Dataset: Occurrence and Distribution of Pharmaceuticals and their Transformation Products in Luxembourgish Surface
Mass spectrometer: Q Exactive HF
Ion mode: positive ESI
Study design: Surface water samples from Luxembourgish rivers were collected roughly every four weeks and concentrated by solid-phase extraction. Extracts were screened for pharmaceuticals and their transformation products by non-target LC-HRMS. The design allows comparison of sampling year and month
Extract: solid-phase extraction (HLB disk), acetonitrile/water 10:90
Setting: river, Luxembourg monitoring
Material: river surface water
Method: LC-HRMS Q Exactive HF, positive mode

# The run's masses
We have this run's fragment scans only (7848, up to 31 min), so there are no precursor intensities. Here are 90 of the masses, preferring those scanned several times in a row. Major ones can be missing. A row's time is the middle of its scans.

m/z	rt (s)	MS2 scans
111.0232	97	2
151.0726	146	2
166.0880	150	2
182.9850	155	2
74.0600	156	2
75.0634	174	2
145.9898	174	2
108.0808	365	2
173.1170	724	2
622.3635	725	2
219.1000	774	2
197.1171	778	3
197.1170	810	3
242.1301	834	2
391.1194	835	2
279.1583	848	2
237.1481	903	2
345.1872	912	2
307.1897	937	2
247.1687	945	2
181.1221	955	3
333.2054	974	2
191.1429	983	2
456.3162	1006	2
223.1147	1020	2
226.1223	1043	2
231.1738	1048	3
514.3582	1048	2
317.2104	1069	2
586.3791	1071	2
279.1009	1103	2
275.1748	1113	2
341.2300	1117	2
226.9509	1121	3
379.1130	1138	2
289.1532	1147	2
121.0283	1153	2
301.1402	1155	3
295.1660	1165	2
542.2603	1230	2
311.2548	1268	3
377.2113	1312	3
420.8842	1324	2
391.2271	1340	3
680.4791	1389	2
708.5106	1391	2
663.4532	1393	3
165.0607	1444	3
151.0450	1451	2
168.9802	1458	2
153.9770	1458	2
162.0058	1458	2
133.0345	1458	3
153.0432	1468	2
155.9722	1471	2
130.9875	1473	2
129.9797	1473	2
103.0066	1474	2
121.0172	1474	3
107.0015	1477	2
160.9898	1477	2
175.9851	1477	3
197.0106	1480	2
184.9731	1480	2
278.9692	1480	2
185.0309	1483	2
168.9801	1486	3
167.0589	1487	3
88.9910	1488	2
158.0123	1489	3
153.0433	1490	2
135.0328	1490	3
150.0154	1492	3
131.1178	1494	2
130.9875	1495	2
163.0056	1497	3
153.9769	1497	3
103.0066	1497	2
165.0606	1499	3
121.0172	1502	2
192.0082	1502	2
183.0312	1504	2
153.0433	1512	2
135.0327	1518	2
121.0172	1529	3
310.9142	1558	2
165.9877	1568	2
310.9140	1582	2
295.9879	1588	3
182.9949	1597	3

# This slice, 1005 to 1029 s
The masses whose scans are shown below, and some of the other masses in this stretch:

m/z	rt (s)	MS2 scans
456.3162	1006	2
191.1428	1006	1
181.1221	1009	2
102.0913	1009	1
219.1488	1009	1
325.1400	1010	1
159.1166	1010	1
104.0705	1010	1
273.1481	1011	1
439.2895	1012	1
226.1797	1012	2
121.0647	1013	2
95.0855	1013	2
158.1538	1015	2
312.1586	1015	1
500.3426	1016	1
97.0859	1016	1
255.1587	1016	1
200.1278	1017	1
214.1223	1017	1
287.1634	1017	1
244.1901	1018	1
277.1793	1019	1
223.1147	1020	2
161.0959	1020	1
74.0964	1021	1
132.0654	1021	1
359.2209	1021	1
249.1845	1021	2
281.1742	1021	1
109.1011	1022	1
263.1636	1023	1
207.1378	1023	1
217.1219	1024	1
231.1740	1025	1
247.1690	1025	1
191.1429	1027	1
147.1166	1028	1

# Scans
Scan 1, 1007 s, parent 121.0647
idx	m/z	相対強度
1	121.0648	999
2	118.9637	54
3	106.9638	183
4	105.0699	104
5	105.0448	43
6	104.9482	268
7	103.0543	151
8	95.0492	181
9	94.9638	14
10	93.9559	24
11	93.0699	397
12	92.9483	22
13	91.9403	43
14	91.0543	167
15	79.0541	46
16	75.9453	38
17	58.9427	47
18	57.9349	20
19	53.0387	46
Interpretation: Composition C8H9O+; not identified further.
Peak formulas, by exact mass:
121.0648 C8H9O+ precursor
103.0543 C8H7+
95.0492 C6H7O+
93.0699 C7H9+
91.0543 C7H7+
79.0541 C6H7+
53.0387 C4H5+

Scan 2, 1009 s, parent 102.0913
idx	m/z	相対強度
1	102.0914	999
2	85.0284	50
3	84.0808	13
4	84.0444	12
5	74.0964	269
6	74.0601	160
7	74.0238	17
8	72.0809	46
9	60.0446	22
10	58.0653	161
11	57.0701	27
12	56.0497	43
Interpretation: Composition C5H12NO+; not identified further.
Peak formulas, by exact mass:
102.0914 C5H12NO+ precursor
84.0808 C5H10N+
74.0964 C4H12N+
74.0601 C3H8NO+
72.0809 C4H10N+
60.0446 C2H6NO+
58.0653 C3H8N+
57.0701 C4H9+
56.0497 C3H6N+

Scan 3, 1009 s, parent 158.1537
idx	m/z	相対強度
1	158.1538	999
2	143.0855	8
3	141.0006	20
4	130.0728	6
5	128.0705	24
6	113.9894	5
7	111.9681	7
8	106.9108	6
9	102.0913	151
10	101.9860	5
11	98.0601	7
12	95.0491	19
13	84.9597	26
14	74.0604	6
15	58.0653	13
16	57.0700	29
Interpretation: Ion C9H20NO+, likely [M+H]+ of C9H19NO; structure open.
Peak formulas, by exact mass:
158.1538 C9H20NO+ precursor
102.0913 C5H12NO+
58.0653 C3H8N+
57.0700 C4H9+

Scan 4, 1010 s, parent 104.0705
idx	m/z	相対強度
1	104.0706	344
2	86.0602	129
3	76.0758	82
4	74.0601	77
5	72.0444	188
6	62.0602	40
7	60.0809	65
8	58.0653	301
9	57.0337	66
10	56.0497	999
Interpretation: Composition C4H10NO2+; not identified further.
Peak formulas, by exact mass:
104.0706 C4H10NO2+ precursor
86.0602 C4H8NO+
76.0758 C3H10NO+
74.0601 C3H8NO+
72.0444 C3H6NO+
62.0602 C2H8NO+
60.0809 C3H10N+
58.0653 C3H8N+
57.0337 C3H5O+
56.0497 C3H6N+

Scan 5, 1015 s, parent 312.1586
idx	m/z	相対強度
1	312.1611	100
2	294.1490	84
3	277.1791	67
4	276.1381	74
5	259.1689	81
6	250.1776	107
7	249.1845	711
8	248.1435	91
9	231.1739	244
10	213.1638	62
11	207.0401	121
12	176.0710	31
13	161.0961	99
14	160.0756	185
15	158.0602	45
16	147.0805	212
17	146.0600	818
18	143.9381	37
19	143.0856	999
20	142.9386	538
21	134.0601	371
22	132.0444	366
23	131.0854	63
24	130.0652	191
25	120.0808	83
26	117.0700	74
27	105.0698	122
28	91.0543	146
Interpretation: Ion C19H22NO3+, likely [M+H]+ of C19H21NO3; structure open.
Peak formulas, by exact mass:
312.1611 C19H22NO3+ precursor
294.1490 C19H20NO2+
276.1381 C19H18NO+
248.1435 C18H18N+
213.1638 C16H21+
161.0961 C11H13O+
160.0756 C10H10NO+
158.0602 C10H8NO+
147.0805 C10H11O+
146.0600 C9H8NO+
143.0856 C11H11+
134.0601 C8H8NO+
132.0444 C8H6NO+
131.0854 C10H11+
130.0652 C9H8N+
120.0808 C8H10N+
117.0700 C9H9+
105.0698 C8H9+
91.0543 C7H7+

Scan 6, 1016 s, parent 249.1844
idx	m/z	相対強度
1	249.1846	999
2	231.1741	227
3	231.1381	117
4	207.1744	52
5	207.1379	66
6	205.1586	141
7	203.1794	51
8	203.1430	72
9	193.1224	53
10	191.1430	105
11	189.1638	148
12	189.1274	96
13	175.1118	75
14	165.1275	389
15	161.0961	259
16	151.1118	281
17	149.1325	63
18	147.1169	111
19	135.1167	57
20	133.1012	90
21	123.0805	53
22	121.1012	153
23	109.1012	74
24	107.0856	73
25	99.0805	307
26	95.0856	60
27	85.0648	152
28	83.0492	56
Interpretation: Composition C16H25O2+; not identified further.
Peak formulas, by exact mass:
249.1846 C16H25O2+ precursor
231.1741 C16H23O+
207.1744 C14H23O+
207.1379 C13H19O2+
205.1586 C14H21O+
203.1794 C15H23+
203.1430 C14H19O+
193.1224 C12H17O2+
191.1430 C13H19O+
189.1638 C14H21+
189.1274 C13H17O+
175.1118 C12H15O+
165.1275 C11H17O+
161.0961 C11H13O+
151.1118 C10H15O+
149.1325 C11H17+
147.1169 C11H15+
135.1167 C10H15+
133.1012 C10H13+
123.0805 C8H11O+
121.1012 C9H13+
109.1012 C8H13+
107.0856 C8H11+
99.0805 C6H11O+
95.0856 C7H11+
85.0648 C5H9O+
83.0492 C5H7O+

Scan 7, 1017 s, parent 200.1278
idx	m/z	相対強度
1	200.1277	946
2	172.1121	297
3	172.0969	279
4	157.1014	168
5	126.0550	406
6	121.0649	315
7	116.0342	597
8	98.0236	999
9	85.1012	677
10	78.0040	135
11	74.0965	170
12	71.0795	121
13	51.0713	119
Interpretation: Ion C10H18NO3+, likely [M+H]+ of C10H17NO3; structure open.
Ranked candidates for C10H17NO3 [M+H]+:
4-(hexylamino)-4-oxobut-2-enoic acid, CCCCCCNC(=O)C=CC(=O)O: 0.18
4-(3-methylpentan-2-ylamino)-4-oxobut-2-enoic acid, CCC(C)C(C)NC(=O)C=CC(=O)O: 0.07
4-(2-ethylbutylamino)-4-oxobut-2-enoic acid, CCC(CC)CNC(=O)C=CC(=O)O: 0.03
not listed: 0.72
Peak formulas, by exact mass:
200.1277 C10H18NO3+ precursor
172.0969 C8H14NO3+
126.0550 C6H8NO2+
121.0649 C8H9O+
116.0342 C4H6NO3+
98.0236 C4H4NO2+
85.1012 C6H13+
74.0965 C4H12N+

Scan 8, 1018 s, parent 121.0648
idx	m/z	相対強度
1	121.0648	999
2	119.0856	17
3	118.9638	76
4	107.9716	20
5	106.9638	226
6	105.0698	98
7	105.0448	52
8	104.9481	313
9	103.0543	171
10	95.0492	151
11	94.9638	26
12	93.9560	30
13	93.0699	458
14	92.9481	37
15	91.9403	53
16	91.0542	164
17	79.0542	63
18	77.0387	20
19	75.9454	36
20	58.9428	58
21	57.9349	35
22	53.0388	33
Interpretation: Composition C8H9O+; not identified further.
Peak formulas, by exact mass:
121.0648 C8H9O+ precursor
103.0543 C8H7+
95.0492 C6H7O+
93.0699 C7H9+
91.0542 C7H7+
79.0542 C6H7+
77.0387 C6H5+
53.0388 C4H5+

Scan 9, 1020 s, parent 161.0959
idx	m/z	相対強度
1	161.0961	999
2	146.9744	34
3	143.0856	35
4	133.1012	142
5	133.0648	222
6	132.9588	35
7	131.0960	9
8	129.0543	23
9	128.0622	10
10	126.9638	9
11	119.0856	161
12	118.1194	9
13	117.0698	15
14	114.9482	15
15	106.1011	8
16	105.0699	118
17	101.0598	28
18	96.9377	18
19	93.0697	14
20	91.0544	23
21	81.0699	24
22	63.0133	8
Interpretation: Composition C11H13O+; not identified further.
Peak formulas, by exact mass:
161.0961 C11H13O+ precursor
143.0856 C11H11+
133.1012 C10H13+
133.0648 C9H9O+
119.0856 C9H11+
117.0698 C9H9+
105.0699 C8H9+
93.0697 C7H9+
91.0544 C7H7+
81.0699 C6H9+

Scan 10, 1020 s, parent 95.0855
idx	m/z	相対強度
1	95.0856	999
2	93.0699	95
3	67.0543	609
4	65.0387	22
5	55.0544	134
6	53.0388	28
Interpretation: Composition C7H11+; not identified further.
Peak formulas, by exact mass:
95.0856 C7H11+ precursor
67.0543 C5H7+
55.0544 C4H7+
53.0388 C4H5+

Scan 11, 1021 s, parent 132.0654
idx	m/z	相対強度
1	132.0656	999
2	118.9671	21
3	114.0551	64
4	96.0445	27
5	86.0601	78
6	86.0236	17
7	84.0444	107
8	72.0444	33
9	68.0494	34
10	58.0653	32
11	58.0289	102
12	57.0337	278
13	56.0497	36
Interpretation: Ion C5H10NO3+, likely [M+H]+ of C5H9NO3; structure open.
Peak formulas, by exact mass:
132.0656 C5H10NO3+ precursor
114.0551 C5H8NO2+
96.0445 C5H6NO+
86.0601 C4H8NO+
86.0236 C3H4NO2+
84.0444 C4H6NO+
72.0444 C3H6NO+
68.0494 C4H6N+
58.0653 C3H8N+
58.0289 C2H4NO+
57.0337 C3H5O+
56.0497 C3H6N+

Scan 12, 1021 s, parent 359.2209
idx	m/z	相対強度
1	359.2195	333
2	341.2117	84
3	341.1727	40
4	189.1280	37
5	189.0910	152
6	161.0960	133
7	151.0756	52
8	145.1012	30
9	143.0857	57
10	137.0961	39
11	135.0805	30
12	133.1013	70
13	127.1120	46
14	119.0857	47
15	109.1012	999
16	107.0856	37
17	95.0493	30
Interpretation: Composition C22H31O4+; not identified further.
Peak formulas, by exact mass:
359.2195 C22H31O4+ precursor
341.2117 C22H29O3+
189.0910 C12H13O2+
161.0960 C11H13O+
151.0756 C9H11O2+
143.0857 C11H11+
133.1013 C10H13+
127.1120 C8H15O+
119.0857 C9H11+
109.1012 C8H13+

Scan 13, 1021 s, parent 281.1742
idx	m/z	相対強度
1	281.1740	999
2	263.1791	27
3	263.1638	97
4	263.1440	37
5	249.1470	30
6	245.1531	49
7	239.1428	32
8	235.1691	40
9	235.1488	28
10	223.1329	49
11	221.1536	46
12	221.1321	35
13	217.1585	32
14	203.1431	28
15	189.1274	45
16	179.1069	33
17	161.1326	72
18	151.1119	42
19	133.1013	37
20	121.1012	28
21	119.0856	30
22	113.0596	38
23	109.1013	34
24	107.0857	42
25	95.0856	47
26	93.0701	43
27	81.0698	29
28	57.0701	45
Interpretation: Composition C16H25O4+; not identified further.
Peak formulas, by exact mass:
281.1740 C16H25O4+ precursor
263.1638 C16H23O3+
245.1531 C16H21O2+
235.1691 C15H23O2+
223.1329 C13H19O3+
221.1536 C14H21O2+
217.1585 C15H21O+
203.1431 C14H19O+
189.1274 C13H17O+
179.1069 C11H15O2+
161.1326 C12H17+
151.1119 C10H15O+
133.1013 C10H13+
121.1012 C9H13+
119.0856 C9H11+
113.0596 C6H9O2+
109.1013 C8H13+
107.0857 C8H11+
95.0856 C7H11+
93.0701 C7H9+
81.0698 C6H9+
57.0701 C4H9+

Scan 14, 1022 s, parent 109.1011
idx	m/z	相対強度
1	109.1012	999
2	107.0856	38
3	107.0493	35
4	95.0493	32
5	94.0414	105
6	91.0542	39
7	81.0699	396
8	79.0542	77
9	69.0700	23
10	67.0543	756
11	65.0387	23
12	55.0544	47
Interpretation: Composition C8H13+; not identified further.
Peak formulas, by exact mass:
109.1012 C8H13+ precursor
81.0699 C6H9+
79.0542 C6H7+
67.0543 C5H7+
55.0544 C4H7+

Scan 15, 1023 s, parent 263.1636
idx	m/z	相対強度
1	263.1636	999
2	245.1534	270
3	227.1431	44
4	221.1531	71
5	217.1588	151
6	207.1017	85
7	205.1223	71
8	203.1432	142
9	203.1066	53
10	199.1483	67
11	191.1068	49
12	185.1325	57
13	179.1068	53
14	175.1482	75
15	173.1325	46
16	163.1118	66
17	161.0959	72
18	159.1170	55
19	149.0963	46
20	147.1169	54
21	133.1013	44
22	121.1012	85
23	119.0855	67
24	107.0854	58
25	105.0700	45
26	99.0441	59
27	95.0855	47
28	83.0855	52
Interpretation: Composition C16H23O3+; not identified further.
Peak formulas, by exact mass:
263.1636 C16H23O3+ precursor
245.1534 C16H21O2+
227.1431 C16H19O+
221.1531 C14H21O2+
217.1588 C15H21O+
207.1017 C12H15O3+
205.1223 C13H17O2+
203.1432 C14H19O+
203.1066 C13H15O2+
199.1483 C15H19+
191.1068 C12H15O2+
185.1325 C14H17+
179.1068 C11H15O2+
175.1482 C13H19+
173.1325 C13H17+
163.1118 C11H15O+
161.0959 C11H13O+
159.1170 C12H15+
149.0963 C10H13O+
147.1169 C11H15+
133.1013 C10H13+
121.1012 C9H13+
119.0855 C9H11+
107.0854 C8H11+
105.0700 C8H9+
99.0441 C5H7O2+
95.0855 C7H11+
83.0855 C6H11+

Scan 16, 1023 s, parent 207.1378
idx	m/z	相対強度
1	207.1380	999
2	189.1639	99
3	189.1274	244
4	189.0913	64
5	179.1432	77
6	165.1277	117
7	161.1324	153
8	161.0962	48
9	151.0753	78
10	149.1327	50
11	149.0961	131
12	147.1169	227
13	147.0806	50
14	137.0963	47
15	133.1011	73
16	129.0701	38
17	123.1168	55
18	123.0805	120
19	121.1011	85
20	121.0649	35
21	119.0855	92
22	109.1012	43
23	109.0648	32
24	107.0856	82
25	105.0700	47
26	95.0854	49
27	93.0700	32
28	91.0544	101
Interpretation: Composition C13H19O2+; not identified further.
Peak formulas, by exact mass:
207.1380 C13H19O2+ precursor
189.1274 C13H17O+
179.1432 C12H19O+
165.1277 C11H17O+
161.1324 C12H17+
161.0962 C11H13O+
151.0753 C9H11O2+
149.1327 C11H17+
149.0961 C10H13O+
147.1169 C11H15+
147.0806 C10H11O+
137.0963 C9H13O+
133.1011 C10H13+
129.0701 C10H9+
123.1168 C9H15+
123.0805 C8H11O+
121.1011 C9H13+
121.0649 C8H9O+
119.0855 C9H11+
109.1012 C8H13+
109.0648 C7H9O+
107.0856 C8H11+
105.0700 C8H9+
95.0854 C7H11+
93.0700 C7H9+
91.0544 C7H7+

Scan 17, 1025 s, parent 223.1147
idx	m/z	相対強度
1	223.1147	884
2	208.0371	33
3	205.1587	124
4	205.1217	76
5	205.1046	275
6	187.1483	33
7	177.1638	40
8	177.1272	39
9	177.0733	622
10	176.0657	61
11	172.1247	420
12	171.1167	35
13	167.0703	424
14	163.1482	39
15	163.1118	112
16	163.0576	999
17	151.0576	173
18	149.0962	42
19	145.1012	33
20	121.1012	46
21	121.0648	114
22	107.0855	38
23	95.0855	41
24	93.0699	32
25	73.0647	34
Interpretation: Ion C13H19OS+, likely [M+H]+ of C13H18OS; structure open.
Peak formulas, by exact mass:
223.1147 C13H19OS+ precursor
205.1046 C13H17S+
177.0733 C11H13S+
172.1247 C13H16+•
163.1118 C11H15O+
163.0576 C10H11S+
151.0576 C9H11S+
149.0962 C10H13O+
121.1012 C9H13+
121.0648 C8H9O+
95.0855 C7H11+

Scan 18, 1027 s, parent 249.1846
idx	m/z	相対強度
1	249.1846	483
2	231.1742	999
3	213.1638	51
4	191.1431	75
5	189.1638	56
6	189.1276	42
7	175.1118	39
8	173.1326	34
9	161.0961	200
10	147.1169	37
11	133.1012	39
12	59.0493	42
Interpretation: Ion C16H25O2+, likely [M+H]+ of C16H24O2; structure open.
Ranked candidates for C16H24O2 [M+H]+:
CC1=C2CC3CC(CO)C(C)C2(CC1=O)C3(C)C: 0.13
CCCC1CCC2=C(CCC3(C)C2=CCC3O)O1: 0.08
CC1(C)CCCC2(C)C1=CC(=O)C1(C)OCCC21: 0.04
not listed: 0.75
Peak formulas, by exact mass:
249.1846 C16H25O2+ precursor
231.1742 C16H23O+
213.1638 C16H21+
191.1431 C13H19O+
189.1638 C14H21+
189.1276 C13H17O+
161.0961 C11H13O+
59.0493 C3H7O+

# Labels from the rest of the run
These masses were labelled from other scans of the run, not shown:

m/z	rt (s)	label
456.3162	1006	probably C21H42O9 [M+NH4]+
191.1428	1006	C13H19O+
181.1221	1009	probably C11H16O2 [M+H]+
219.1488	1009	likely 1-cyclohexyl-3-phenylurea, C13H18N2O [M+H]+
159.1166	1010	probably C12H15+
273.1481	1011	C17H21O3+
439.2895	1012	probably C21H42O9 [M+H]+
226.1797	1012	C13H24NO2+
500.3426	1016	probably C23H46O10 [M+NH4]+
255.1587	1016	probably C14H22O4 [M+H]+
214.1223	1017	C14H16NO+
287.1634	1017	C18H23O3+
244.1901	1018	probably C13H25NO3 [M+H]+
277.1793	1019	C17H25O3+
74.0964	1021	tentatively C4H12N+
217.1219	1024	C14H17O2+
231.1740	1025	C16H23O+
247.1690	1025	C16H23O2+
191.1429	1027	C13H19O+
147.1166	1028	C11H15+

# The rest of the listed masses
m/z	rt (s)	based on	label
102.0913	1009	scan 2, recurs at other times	C5H12NO+ (perhaps background, or a peak's tail)
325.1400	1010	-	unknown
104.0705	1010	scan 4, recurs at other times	C4H10NO2+ (perhaps background, or a peak's tail)
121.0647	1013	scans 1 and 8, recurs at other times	C8H9O+ (perhaps background, or a peak's tail)
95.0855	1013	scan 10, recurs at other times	C7H11+ (perhaps background, or a peak's tail)
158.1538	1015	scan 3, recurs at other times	probably C9H19NO [M+H]+ (perhaps background, or a peak's tail)
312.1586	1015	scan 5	probably C19H21NO3 [M+H]+
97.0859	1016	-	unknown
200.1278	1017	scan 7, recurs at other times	probably C10H17NO3 [M+H]+ (perhaps background, or a peak's tail)
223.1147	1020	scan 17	probably C13H18OS [M+H]+
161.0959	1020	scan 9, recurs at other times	C11H13O+ (perhaps background, or a peak's tail)
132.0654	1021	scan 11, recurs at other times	probably C5H9NO3 [M+H]+ (perhaps background, or a peak's tail)
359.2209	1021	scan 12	C22H31O4+
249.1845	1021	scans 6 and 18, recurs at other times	probably C16H24O2 [M+H]+ (perhaps background, or a peak's tail)
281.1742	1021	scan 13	C16H25O4+
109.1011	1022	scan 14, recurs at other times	C8H13+ (perhaps background, or a peak's tail)
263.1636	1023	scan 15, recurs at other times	C16H23O3+ (perhaps background, or a peak's tail)
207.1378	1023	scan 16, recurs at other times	C13H19O2+ (perhaps background, or a peak's tail)